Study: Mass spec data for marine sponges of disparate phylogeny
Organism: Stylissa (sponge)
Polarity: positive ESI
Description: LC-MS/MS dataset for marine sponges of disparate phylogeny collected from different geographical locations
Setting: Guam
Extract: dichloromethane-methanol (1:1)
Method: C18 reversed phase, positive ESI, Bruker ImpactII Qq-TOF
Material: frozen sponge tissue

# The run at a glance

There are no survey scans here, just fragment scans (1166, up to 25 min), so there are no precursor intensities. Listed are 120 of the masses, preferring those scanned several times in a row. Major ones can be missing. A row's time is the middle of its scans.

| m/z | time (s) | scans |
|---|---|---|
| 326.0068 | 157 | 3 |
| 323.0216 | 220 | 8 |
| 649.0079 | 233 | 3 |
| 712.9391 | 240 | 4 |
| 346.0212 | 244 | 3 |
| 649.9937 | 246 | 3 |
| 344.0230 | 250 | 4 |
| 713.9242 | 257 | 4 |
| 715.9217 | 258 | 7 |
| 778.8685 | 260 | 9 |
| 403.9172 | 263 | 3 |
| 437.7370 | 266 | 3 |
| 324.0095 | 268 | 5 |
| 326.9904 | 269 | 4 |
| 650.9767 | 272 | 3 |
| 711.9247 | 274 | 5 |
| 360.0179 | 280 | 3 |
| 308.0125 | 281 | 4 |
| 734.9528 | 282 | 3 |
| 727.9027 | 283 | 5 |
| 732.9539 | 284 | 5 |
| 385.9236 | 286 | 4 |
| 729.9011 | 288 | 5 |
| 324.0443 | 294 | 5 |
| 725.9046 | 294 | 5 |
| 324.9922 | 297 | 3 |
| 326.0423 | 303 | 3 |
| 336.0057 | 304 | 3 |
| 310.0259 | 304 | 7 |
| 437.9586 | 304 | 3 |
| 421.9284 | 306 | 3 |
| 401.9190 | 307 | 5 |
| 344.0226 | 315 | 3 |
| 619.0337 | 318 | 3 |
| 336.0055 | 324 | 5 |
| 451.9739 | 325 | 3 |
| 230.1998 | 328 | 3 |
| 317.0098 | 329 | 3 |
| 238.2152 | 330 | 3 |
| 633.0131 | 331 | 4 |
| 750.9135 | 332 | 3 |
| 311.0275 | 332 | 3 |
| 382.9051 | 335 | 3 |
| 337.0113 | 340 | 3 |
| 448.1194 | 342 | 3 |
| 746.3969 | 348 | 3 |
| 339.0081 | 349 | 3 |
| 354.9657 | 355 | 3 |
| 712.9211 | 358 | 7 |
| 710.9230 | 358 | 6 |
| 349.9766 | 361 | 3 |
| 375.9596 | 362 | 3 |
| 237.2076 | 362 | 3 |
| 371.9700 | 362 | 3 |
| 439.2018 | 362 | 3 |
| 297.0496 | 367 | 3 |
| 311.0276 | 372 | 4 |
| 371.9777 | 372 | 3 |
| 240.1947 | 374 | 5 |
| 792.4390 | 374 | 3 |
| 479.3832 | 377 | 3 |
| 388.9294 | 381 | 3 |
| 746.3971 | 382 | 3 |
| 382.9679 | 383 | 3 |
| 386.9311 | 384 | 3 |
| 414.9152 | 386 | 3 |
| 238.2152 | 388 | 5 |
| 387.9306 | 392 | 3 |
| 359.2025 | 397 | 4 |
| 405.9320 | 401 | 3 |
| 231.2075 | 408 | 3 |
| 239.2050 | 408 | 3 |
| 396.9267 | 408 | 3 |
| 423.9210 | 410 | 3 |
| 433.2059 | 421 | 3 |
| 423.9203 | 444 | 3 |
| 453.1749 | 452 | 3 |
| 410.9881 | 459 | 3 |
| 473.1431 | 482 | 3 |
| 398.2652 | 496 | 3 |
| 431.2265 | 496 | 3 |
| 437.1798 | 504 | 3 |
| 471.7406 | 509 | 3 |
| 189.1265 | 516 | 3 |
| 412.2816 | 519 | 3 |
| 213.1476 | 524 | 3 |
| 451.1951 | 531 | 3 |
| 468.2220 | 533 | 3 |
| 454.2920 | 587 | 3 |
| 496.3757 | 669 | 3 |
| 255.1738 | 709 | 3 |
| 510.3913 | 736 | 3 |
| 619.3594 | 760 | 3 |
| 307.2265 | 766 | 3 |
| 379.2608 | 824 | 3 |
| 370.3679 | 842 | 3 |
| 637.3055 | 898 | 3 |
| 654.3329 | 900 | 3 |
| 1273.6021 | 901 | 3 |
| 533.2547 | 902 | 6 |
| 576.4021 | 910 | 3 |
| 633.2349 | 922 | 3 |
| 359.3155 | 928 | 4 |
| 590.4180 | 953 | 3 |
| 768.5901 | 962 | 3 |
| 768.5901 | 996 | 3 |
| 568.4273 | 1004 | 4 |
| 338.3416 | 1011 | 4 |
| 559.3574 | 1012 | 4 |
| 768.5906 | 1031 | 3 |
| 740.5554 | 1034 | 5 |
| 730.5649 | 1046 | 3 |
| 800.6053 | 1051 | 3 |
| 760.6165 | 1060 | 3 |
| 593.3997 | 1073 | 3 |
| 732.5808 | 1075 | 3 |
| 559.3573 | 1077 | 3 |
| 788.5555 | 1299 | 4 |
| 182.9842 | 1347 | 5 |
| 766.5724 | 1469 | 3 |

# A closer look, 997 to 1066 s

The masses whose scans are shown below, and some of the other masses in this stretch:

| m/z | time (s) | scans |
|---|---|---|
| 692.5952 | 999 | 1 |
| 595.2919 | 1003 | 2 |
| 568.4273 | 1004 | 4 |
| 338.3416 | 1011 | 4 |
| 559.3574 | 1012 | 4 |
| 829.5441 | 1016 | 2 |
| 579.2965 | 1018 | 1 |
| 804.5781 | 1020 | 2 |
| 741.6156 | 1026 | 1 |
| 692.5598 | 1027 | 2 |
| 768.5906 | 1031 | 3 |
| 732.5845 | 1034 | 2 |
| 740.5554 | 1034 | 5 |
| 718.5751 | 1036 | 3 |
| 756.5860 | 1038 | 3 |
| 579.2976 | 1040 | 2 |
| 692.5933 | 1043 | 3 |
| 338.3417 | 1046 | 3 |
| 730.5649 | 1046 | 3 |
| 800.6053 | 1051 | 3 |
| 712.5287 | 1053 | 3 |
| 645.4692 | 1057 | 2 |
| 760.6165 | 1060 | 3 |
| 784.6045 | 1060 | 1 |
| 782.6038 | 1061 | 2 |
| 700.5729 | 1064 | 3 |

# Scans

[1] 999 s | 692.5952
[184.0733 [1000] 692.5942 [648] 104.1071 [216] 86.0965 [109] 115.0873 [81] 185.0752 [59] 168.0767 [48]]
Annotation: Low-mass fragments fit 104.1071 C5H14NO+, 86.0965 C5H12N+. Often a marker: 104.1071 (choline); isomers are possible.

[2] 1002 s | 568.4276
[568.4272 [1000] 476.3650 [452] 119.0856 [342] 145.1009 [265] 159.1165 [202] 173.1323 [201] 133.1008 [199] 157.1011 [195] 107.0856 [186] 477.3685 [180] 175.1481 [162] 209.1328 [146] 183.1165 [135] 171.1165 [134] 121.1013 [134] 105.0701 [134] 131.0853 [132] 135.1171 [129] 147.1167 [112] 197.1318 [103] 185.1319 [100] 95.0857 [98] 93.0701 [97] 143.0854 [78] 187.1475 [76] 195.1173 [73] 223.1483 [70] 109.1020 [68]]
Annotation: Low-mass fragments fit 173.1323 C13H17+, 171.1165 C13H15+, 159.1165 C12H15+, 157.1011 C12H13+, 147.1167 C11H15+, 145.1009 C11H13+, 143.0854 C11H11+, 135.1171 C10H15+, 133.1008 C10H13+, 131.0853 C10H11+, 121.1013 C9H13+, 119.0856 C9H11+, 107.0856 C8H11+, 105.0701 C8H9+, 95.0857 C7H11+, 93.0701 C7H9+. Formula candidates: C36H59NO2P+, score 0.13.

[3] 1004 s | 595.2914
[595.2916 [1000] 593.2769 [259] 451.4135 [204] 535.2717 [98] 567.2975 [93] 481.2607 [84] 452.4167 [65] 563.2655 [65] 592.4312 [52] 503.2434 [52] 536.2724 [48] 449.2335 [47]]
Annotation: Best ion formula, uncertain: C35H39N4O5+.

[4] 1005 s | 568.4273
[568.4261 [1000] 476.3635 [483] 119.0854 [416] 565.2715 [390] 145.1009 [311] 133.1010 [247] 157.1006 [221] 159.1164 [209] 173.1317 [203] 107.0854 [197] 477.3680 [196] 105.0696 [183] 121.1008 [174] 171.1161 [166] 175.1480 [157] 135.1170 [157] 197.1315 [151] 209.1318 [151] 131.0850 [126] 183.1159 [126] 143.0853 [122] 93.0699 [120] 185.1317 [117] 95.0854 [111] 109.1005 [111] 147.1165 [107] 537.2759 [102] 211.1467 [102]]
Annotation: Low-mass fragments fit 173.1317 C13H17+, 171.1161 C13H15+, 159.1164 C12H15+, 157.1006 C12H13+, 147.1165 C11H15+, 145.1009 C11H13+, 143.0853 C11H11+, 135.1170 C10H15+, 133.1010 C10H13+, 131.0850 C10H11+, 121.1008 C9H13+, 119.0854 C9H11+, 109.1005 C8H13+, 107.0854 C8H11+, 105.0696 C8H9+, 95.0854 C7H11+, 93.0699 C7H9+.

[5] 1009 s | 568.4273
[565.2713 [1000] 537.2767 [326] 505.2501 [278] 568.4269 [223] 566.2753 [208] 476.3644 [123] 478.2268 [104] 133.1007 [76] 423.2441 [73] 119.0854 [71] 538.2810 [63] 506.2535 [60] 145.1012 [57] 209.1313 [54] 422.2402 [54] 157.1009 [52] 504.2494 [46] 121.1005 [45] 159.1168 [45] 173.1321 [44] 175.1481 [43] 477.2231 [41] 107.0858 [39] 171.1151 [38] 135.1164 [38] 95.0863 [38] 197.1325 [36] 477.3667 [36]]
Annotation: Low-mass fragments fit 157.1009 C12H13+, 145.1012 C11H13+, 133.1007 C10H13+, 119.0854 C9H11+.

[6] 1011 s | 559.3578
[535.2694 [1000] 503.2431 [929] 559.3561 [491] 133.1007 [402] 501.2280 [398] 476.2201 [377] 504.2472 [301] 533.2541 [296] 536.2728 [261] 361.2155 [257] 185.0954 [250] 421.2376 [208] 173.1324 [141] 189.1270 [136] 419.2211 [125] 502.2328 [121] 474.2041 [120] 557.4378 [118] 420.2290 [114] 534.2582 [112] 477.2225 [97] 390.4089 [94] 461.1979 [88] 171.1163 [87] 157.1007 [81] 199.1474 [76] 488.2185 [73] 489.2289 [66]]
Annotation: Low-mass fragments fit 173.1324 C13H17+, 171.1163 C13H15+, 157.1007 C12H13+, 133.1007 C10H13+.

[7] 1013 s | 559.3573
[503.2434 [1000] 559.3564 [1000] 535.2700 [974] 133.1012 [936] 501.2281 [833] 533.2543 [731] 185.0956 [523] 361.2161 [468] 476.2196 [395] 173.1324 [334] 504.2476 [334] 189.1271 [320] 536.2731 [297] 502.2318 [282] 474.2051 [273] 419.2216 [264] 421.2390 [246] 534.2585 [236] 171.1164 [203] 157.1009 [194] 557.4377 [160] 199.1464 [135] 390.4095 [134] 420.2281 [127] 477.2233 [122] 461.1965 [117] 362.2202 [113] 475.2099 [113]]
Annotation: Low-mass fragments fit 173.1324 C13H17+, 171.1164 C13H15+, 157.1009 C12H13+, 133.1012 C10H13+.

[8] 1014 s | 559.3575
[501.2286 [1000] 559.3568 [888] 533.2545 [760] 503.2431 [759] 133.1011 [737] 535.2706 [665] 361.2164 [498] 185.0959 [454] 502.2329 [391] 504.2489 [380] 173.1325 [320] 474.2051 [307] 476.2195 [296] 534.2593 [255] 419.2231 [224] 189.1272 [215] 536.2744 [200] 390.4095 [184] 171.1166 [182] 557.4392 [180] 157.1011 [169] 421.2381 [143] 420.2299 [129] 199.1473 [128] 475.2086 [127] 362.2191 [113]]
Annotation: Low-mass fragments fit 173.1325 C13H17+, 171.1166 C13H15+, 157.1011 C12H13+, 133.1011 C10H13+.

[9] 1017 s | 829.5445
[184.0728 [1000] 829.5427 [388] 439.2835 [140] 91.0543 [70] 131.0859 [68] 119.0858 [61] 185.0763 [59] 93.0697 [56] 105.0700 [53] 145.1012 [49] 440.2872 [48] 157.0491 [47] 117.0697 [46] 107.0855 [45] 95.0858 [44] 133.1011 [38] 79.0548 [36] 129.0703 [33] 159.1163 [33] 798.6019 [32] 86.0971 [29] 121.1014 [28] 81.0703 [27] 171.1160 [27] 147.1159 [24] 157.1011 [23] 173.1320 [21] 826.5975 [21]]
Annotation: Low-mass fragments fit 131.0859 C10H11+, 119.0858 C9H11+, 105.0700 C8H9+, 93.0697 C7H9+, 91.0543 C7H7+.

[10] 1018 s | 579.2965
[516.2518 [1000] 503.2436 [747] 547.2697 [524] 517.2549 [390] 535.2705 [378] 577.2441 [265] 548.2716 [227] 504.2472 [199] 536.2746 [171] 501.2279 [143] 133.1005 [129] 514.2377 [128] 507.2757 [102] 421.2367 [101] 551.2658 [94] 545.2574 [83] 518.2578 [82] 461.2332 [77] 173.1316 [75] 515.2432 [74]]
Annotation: Losses from the precursor: CH4O to 547.2697. Low-mass fragments fit 173.1316 C13H17+, 133.1005 C10H13+.

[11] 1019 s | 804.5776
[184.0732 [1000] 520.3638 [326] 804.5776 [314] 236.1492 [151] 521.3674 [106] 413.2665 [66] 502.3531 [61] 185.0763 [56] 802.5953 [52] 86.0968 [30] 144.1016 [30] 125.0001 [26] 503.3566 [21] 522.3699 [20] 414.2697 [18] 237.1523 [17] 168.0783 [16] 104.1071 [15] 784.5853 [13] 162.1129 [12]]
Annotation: DGTS 40:10, C50H77NO7, [M+H]+; DGTS or DGTA betaine lipid by its class-specific fragments. Sum composition; the individual chains are not resolved.
Peak formulas, by exact mass: 236.1492: C10H22NO5+; 413.2665: C26H37O4+; 502.3531: C30H48NO5+; 520.3638: C30H50NO6+; 804.5776: precursor

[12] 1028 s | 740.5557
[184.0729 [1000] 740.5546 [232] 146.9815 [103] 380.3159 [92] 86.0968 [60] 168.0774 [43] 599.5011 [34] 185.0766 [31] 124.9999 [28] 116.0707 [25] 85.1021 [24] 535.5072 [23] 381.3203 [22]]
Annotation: Probably PC O-34:4, C42H78NO7P, as [M+H]+. Estimated probability 0.86.
Peak formulas, by exact mass: 86.0968: C5H12N+; 168.0774: C5H15NO3P+; 184.0729: C5H15NO4P+; 380.3159: C23H42NO3+; 740.5546: precursor

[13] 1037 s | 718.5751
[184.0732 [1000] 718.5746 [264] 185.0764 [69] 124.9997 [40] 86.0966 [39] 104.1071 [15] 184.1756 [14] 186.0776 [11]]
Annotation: Level 3: PC O-32:1 | C40H80NO7P | [M+H]+. Sum composition; the individual chains are not resolved.
Peak formulas, by exact mass: 184.0732: C5H15NO4P+; 718.5746: precursor

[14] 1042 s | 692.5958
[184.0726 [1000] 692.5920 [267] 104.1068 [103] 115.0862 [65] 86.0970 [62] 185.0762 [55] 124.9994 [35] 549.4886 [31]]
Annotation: Low-mass fragments fit 115.0862 C5H11N2O+, 104.1068 C5H14NO+.

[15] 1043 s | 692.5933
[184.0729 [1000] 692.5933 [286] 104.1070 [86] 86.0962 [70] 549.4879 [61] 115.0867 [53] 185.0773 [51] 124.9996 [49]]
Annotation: Low-mass fragments fit 115.0867 C5H11N2O+, 104.1070 C5H14NO+, 86.0962 C5H12N+.

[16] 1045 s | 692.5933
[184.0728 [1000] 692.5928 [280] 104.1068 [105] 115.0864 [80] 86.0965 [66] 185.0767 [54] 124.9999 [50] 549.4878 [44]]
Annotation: Low-mass fragments fit 115.0864 C5H11N2O+, 104.1068 C5H14NO+, 86.0965 C5H12N+.

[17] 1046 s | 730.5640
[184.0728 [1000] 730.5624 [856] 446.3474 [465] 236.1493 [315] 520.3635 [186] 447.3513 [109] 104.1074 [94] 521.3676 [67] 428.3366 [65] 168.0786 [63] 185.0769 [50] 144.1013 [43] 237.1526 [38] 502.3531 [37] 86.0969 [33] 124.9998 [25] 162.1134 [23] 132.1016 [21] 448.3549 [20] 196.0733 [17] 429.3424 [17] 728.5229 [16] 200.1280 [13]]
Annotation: Fragments are those of a DGTS or DGTA betaine lipid. Mass fits DGTS 34:5, C44H75NO7, as [M+H]+. Sum composition; the individual chains are not resolved.
Peak formulas, by exact mass: 144.1013: C7H14NO2+; 236.1493: C10H22NO5+; 428.3366: C24H46NO5+; 446.3474: C24H48NO6+; 520.3635: C30H50NO6+; 730.5624: precursor

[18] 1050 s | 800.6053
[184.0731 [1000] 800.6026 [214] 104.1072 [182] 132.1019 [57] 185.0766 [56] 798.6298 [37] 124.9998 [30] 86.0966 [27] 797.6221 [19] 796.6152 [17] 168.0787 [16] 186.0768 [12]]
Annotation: Low-mass fragments fit 132.1019 C6H14NO2+, 104.1072 C5H14NO+. Often a marker: 104.1072 (choline); isomers are possible.

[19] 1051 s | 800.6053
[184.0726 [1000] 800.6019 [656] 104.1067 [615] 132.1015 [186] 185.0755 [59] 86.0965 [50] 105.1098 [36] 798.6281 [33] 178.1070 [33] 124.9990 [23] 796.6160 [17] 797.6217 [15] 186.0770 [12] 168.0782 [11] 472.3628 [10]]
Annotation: Low-mass fragments fit 132.1015 C6H14NO2+, 104.1067 C5H14NO+, 86.0965 C5H12N+. Often a marker: 104.1067 (choline); isomers are possible.

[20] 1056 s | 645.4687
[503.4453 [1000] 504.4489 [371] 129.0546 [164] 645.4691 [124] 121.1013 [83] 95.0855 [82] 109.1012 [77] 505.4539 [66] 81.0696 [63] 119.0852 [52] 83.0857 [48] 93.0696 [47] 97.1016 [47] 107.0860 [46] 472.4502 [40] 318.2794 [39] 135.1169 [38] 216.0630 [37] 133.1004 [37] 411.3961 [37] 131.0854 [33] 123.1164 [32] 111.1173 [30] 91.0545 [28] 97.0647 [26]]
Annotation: Best ion formula, uncertain: C37H66NaO7+. Estimated probability 0.52.
Peak formulas, by exact mass: 81.0696: C6H9+; 83.0857: C6H11+; 93.0696: C7H9+; 95.0855: C7H11+; 97.1016: C7H13+; 107.0860: C8H11+; 109.1012: C8H13+; 119.0852: C9H11+; 121.1013: C9H13+; 129.0546: C6H9O3+; 503.4453: C33H59O3+ (C4H7NaO4 lost); 645.4691: precursor

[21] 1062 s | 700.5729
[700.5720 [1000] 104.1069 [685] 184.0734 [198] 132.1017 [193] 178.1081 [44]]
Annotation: Best ion formula, uncertain: C40H78NO8+.
Peak formulas, by exact mass: 104.1069: C5H14NO+; 132.1017: C6H14NO2+; 700.5720: precursor

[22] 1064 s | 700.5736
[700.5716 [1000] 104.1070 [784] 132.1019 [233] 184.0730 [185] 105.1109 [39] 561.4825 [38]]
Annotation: Best ion formula, uncertain: C40H78NO8+.
Peak formulas, by exact mass: 104.1070: C5H14NO+; 132.1019: C6H14NO2+; 700.5716: precursor

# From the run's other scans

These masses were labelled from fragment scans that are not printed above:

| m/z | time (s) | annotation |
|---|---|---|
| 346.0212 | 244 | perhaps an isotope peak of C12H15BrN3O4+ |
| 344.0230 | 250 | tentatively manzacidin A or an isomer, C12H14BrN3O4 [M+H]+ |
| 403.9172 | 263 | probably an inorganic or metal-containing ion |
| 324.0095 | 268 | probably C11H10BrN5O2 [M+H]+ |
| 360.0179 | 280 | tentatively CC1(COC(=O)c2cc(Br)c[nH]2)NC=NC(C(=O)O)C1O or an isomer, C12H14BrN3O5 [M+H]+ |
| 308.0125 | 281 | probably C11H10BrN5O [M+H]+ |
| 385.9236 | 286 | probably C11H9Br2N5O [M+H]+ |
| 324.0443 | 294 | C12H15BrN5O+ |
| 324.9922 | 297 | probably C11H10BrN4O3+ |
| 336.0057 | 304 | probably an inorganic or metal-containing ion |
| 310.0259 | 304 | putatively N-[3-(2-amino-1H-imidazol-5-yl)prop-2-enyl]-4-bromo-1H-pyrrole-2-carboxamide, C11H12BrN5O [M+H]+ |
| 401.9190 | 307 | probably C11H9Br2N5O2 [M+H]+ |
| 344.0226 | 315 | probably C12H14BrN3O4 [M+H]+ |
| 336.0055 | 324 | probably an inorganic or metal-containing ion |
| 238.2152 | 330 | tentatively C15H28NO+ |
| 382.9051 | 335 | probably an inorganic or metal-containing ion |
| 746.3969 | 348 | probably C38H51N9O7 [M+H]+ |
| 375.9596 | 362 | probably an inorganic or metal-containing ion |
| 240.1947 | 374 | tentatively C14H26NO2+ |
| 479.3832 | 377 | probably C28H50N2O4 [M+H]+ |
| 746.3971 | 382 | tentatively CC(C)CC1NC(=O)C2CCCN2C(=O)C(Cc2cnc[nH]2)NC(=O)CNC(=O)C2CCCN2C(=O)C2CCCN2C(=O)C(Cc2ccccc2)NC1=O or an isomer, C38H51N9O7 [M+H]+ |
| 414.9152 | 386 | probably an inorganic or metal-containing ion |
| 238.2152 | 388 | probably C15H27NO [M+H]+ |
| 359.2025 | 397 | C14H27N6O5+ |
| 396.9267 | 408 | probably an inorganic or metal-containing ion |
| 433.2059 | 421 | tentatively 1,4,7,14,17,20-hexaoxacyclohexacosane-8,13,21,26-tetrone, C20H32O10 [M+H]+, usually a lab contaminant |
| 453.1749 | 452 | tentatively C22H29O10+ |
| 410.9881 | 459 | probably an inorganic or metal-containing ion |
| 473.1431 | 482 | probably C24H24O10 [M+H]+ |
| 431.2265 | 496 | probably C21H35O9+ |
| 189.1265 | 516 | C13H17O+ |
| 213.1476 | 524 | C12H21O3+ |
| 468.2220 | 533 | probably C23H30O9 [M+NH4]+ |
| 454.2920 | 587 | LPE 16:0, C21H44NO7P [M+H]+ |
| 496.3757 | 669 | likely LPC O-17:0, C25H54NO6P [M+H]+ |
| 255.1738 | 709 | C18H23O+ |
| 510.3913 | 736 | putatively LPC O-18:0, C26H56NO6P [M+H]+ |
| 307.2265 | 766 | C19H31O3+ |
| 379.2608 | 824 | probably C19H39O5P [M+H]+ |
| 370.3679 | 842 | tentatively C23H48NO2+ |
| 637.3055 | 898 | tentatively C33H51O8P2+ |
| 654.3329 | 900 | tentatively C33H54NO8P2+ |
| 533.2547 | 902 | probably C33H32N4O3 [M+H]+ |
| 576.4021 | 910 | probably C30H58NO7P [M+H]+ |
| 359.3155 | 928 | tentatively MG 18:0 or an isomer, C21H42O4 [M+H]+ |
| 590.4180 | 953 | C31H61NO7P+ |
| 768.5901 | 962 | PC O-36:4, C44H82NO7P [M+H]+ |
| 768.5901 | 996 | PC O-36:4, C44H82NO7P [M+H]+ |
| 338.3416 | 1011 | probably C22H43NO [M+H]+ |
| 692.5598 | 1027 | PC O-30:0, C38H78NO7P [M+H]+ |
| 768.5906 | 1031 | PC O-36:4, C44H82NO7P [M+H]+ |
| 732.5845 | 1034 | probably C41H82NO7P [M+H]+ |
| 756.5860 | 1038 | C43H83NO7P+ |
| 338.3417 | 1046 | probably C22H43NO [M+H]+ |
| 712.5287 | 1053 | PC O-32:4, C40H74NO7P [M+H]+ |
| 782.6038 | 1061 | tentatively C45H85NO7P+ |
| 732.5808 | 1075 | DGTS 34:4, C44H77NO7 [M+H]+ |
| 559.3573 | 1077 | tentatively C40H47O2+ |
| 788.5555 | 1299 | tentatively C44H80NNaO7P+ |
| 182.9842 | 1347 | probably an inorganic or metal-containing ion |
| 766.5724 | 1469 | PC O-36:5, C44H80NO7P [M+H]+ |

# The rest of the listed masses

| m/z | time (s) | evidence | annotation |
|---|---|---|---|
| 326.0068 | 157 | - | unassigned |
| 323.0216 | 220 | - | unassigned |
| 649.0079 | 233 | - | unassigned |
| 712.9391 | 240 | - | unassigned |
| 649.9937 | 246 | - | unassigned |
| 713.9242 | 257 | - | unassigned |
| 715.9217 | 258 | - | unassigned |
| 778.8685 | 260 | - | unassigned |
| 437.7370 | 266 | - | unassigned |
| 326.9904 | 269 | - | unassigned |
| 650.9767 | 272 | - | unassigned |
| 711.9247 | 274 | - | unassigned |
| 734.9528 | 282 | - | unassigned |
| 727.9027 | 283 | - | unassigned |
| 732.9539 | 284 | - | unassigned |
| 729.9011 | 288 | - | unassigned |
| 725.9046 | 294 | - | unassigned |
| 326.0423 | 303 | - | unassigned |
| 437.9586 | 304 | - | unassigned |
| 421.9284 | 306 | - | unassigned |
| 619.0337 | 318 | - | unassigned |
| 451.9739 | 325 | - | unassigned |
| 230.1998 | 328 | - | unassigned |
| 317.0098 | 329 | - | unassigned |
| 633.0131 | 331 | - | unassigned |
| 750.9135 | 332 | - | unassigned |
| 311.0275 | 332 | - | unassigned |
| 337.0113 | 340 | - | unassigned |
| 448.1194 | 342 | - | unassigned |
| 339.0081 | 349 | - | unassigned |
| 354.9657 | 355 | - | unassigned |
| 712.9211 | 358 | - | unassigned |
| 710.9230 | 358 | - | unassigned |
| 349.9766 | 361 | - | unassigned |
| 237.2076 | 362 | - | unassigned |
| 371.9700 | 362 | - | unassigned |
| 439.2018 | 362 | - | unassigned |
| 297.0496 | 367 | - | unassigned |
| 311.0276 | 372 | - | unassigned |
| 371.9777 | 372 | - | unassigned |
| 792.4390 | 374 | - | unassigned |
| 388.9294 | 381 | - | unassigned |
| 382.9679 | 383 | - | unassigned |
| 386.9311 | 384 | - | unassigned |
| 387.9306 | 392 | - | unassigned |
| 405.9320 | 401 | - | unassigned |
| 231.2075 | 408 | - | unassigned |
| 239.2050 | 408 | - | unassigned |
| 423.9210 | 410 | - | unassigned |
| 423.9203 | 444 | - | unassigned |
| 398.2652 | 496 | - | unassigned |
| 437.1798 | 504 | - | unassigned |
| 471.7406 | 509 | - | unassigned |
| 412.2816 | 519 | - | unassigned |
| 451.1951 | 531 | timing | probably [M+H]+ of the molecule that gives 468.2220 (C23H30O9) |
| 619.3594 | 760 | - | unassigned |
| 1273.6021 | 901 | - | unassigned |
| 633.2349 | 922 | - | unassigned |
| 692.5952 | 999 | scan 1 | unassigned |
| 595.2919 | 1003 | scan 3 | tentatively C35H39N4O5+ |
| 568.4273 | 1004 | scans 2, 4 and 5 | unassigned |
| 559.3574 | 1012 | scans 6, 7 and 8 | unassigned |
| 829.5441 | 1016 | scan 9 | unassigned |
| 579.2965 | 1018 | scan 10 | unassigned |
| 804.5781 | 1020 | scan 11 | DGTS 40:10, C50H77NO7 [M+H]+ |
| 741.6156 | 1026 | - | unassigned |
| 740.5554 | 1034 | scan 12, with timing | likely PC O-34:4, C42H78NO7P [M+H]+, though it may just be [M+Na]+ of the molecule that gives 718.5751 (PC O-32:1) |
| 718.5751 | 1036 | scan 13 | PC O-32:1, C40H80NO7P [M+H]+ |
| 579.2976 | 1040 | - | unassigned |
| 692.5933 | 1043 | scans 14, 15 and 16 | unassigned |
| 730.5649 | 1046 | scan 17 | DGTS 34:5, C44H75NO7 [M+H]+ |
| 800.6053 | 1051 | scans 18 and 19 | unassigned |
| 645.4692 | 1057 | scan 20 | tentatively C37H66NaO7+ |
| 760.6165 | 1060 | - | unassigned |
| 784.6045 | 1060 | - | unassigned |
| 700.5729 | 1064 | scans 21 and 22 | tentatively C40H78NO8+ |
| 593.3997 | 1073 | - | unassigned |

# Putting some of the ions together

- At 533 s, 2 masses probably come from one molecule, C23H30O9: 468.2220 [M+NH4]+ and 451.1951 [M+H]+.